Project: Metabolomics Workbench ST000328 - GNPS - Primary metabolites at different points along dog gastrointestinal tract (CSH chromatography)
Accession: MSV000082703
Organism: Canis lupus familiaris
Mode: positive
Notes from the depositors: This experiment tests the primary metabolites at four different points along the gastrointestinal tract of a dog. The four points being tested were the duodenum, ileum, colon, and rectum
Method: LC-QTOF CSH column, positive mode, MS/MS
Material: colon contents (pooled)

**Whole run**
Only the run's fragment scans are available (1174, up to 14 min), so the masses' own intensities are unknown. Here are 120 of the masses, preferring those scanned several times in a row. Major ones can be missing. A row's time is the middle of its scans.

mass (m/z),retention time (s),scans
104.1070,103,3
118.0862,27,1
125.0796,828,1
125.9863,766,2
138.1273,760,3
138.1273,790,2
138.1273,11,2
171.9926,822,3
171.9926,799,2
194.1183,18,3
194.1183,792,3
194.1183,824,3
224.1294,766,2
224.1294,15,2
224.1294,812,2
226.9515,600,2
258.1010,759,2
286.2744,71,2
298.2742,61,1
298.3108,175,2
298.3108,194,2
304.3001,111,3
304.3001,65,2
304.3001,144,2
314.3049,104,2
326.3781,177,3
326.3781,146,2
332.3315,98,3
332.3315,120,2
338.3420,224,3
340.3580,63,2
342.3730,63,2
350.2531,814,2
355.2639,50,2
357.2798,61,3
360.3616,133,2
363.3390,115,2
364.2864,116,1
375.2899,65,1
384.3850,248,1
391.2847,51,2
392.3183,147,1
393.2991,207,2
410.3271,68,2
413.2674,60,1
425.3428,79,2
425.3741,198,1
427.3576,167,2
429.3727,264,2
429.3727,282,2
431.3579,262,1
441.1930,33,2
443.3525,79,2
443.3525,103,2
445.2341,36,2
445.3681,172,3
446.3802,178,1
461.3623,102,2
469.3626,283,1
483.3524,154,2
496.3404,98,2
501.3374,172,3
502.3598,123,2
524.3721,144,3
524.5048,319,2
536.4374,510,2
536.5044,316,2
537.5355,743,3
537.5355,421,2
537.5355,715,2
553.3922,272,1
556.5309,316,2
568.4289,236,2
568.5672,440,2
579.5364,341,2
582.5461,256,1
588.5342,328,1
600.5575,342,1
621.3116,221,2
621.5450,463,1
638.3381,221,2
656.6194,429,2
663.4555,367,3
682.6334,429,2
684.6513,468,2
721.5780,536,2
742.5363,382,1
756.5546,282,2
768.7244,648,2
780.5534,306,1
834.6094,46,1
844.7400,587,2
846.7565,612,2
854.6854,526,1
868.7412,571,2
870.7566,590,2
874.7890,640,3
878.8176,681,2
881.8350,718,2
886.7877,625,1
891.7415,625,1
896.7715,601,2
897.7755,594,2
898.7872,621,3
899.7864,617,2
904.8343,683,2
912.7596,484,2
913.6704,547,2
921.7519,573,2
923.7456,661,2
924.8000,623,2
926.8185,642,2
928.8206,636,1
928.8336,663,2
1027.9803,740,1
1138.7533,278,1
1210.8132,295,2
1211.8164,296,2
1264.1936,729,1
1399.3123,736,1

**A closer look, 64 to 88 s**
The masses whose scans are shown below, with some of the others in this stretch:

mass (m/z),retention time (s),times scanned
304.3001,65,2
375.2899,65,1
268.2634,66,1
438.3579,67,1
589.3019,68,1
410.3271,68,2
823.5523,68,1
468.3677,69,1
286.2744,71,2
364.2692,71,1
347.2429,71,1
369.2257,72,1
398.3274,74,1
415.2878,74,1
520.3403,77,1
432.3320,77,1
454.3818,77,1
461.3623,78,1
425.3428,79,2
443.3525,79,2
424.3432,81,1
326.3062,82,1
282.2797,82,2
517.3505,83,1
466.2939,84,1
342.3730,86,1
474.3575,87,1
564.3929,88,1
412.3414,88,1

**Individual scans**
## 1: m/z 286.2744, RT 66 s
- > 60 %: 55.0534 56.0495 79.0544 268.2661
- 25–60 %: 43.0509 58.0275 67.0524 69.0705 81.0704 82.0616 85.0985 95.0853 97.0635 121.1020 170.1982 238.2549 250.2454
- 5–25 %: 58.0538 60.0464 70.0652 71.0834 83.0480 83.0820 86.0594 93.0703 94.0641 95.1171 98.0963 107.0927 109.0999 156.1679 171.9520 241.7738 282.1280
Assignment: Tentatively the lipid SPB 17:1;O2 (C17H35NO2, [M+H]+).
Peak formulas, by exact mass:
109.0999: C8H13+
98.0963: C6H12N+
97.0635: C6H9O+
95.0853: C7H11+
94.0641: C6H8N+
93.0703: C7H9+
86.0594: C4H8NO+
83.0480: C5H7O+
81.0704: C6H9+
79.0544: C6H7+
70.0652: C4H8N+
69.0705: C5H9+
58.0275: C2H4NO+
56.0495: C3H6N+
55.0534: C4H7+

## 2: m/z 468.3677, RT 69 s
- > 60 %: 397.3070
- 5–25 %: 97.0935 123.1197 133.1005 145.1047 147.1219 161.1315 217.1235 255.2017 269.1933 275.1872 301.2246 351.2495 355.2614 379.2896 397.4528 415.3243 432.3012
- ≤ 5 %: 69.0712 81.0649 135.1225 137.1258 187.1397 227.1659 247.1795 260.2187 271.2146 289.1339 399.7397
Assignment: C27H50NO5+; most likely C27H46O5 as [M+NH4]+. No structure assigned.
Peak formulas, by exact mass:
397.3070: C27H41O2+
355.2614: C24H35O2+
161.1315: C12H17+
133.1005: C10H13+
Chance of each structure for C27H46O5 [M+NH4]+:
10% CCC1C(O)C2C(CC(O)C3(C)C(C(C)CC(C)C(=O)O)CCC23)C2(C)CCC(O)CC12
4% 3alpha,7alpha,24-trihydroxy-5beta-cholestan-26-oic acid, CC(CCC(O)C(C)C(=O)O)C1CCC2C3C(O)CC4CC(O)CCC4(C)C3CCC12C
4% CCCC1C(O)C2C(CC(O)C3(C)C(C(C)CCC(=O)O)CCC23)C2(C)CCC(O)CC12
4% trihydroxycholestanoic acid, CC(CCCC(C)C1CCC2C3C(O)CC4CC(O)CCC4(C)C3CC(O)C12C)C(=O)O
3% 1beta,3alpha,7alpha-trihydroxy-5beta-cholestan-26-oic acid, CC(CCCC(C)C1CCC2C3C(O)CC4CC(O)CC(O)C4(C)C3CCC12C)C(=O)O
75% other

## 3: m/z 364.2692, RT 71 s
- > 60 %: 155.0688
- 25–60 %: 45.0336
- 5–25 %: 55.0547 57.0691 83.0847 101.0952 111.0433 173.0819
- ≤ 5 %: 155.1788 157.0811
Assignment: By mass alone: 83.0847 C6H11+, 57.0691 C4H9+, 55.0547 C4H7+, 45.0336 C2H5O+. No formula scored well. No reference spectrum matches.

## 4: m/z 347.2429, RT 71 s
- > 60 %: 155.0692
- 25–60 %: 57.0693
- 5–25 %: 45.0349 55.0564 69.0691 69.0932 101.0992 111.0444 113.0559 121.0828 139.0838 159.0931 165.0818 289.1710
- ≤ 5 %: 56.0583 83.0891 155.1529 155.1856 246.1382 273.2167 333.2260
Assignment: By mass alone: 111.0444 C6H7O2+, 69.0691 C5H9+, 57.0693 C4H9+. Candidate ion formulas, none certain: C18H35O6+ 0.41. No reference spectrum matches.

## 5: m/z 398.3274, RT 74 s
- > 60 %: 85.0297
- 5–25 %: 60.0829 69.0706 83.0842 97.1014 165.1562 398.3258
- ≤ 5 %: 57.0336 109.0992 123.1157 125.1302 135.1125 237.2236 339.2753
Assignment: The ion is C23H44NO4+. A better scan would help confirm this.

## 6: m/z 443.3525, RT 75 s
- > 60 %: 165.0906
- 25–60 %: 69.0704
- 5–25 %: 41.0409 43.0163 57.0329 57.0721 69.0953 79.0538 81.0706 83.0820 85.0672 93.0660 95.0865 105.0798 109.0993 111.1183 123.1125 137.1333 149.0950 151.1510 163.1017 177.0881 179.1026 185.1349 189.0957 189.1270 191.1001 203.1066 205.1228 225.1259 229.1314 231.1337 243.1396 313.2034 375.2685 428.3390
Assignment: The ion is C29H47O3+.
Peak formulas, by exact mass:
225.1259: C16H17O+
205.1228: C13H17O2+
203.1066: C13H15O2+
189.1270: C13H17O+
165.0906: C10H13O2+
149.0950: C10H13O+
81.0706: C6H9+
79.0538: C6H7+
69.0704: C5H9+
57.0329: C3H5O+
Chance of each structure for C29H46O3 [M+H]+:
25% 7-Oxocholesteryl acetate, CC(=O)OC1CCC2(C)C(=CC(=O)C3C2CCC2(C)C(C(C)CCCC(C)C)CCC32)C1
75% other

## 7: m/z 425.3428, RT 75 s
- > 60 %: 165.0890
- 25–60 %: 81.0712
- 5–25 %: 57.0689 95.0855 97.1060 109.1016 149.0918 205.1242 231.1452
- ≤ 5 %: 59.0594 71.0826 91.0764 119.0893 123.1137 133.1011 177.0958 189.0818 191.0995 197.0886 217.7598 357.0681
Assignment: Ion formula probably C29H45O2+. A better scan would help confirm this. Much of the strong signal is not assigned to this ion.

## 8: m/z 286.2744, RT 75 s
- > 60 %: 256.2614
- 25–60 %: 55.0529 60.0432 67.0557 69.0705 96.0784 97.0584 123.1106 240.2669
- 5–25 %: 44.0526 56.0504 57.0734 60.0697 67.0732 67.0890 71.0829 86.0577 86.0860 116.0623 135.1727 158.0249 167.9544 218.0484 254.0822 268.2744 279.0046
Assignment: C17H36NO2+; most likely C17H35NO2 as [M+H]+. No structure assigned. Much of the strong signal is not assigned to this ion.

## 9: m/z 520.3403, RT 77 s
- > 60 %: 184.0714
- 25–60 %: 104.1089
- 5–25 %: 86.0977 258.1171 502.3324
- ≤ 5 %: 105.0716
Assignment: C26H50NO7P, seen as [M+H]+: LPC 18:2.

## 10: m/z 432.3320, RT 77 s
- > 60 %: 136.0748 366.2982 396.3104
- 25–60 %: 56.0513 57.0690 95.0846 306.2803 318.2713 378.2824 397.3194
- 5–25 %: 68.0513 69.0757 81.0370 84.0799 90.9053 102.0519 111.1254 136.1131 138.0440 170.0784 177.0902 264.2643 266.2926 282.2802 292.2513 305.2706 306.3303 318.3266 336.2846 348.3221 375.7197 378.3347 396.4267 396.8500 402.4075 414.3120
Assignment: Precursor loses 2 H2O to 396.3104. By mass alone: 95.0846 C7H11+, 84.0799 C5H10N+, 57.0690 C4H9+. Candidate ion formulas, none certain: C23H46NO6+ 0.39. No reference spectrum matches.

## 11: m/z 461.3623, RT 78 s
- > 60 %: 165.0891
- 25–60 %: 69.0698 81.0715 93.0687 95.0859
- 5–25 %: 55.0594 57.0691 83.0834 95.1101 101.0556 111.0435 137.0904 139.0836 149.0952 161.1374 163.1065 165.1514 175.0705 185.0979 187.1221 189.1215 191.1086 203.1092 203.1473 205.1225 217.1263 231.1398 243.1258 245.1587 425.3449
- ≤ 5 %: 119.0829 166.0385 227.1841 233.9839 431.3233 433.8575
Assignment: Ion formula probably C29H49O4+. Much of the strong signal is not assigned to this ion.

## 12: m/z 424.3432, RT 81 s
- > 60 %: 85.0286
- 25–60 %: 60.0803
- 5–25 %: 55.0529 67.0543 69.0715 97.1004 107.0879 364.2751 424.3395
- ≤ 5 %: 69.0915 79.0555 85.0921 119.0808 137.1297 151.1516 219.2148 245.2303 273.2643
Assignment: Candidate ion formulas, none certain: C25H46NO4+ 0.71. Under C25H46NO4+: assigned ions: 97.1004 C7H13+, 85.0286 C4H5O2+, 67.0543 C5H7+, 60.0803 C3H10N+. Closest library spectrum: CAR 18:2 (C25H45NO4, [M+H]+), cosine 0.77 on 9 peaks; too weak to name it.

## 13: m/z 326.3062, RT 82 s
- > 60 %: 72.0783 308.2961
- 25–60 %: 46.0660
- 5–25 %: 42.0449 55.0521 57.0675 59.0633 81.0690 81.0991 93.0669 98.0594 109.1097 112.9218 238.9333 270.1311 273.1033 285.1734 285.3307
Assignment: The ion is C20H40NO2+. Much of the strong signal is not assigned to this ion.

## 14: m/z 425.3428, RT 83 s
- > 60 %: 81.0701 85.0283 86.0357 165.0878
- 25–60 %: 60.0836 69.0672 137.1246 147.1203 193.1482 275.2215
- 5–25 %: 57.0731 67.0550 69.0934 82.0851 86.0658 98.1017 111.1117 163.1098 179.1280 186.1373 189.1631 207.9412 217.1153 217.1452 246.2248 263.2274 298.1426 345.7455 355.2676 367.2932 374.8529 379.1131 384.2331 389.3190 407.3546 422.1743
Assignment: Ion formula probably C29H45O2+. Much of the strong signal is not assigned to this ion.

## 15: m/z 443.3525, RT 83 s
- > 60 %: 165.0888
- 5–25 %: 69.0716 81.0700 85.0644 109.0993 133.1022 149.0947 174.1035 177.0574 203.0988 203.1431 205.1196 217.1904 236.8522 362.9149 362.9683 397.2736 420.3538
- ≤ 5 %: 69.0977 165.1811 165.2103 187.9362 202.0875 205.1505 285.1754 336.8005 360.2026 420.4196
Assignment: The ion is C29H47O3+. Much of the strong signal is not assigned to this ion.

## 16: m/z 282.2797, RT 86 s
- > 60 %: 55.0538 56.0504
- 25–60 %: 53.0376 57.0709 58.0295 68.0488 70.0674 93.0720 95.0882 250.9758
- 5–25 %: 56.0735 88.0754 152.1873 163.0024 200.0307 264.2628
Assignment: Candidate ion formulas, none certain: C18H36NO+ 0.67. Under C18H36NO+: fragments: 88.0754 C4H10NO+, 68.0488 C4H6N+, 58.0295 C2H4NO+, 56.0504 C3H6N+, 55.0538 C4H7+, 53.0376 C4H5+. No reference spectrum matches.

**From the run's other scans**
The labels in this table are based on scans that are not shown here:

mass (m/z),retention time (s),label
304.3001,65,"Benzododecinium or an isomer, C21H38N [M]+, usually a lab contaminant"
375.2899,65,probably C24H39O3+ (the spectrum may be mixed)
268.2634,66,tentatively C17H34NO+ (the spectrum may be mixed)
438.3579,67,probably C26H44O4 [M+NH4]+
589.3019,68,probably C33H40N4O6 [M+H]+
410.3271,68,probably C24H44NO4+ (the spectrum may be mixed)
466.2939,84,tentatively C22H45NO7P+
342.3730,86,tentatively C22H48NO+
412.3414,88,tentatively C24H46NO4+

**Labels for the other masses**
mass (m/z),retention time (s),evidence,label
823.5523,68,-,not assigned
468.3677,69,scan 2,probably C27H46O5 [M+NH4]+
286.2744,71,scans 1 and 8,"tentatively SPB 17:1;O2, C17H35NO2 [M+H]+"
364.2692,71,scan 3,not assigned
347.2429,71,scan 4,not assigned
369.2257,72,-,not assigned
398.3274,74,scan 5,probably C23H44NO4+
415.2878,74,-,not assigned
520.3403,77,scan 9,"putatively LPC 18:2, C26H50NO7P [M+H]+"
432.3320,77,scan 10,not assigned
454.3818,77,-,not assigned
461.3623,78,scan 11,tentatively C29H49O4+ (the spectrum may be mixed)
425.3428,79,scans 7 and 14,tentatively C29H45O2+ (the spectrum may be mixed)
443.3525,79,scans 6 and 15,C29H47O3+
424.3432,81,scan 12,not assigned
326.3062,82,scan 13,probably C20H40NO2+ (the spectrum may be mixed)
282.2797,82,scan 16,not assigned
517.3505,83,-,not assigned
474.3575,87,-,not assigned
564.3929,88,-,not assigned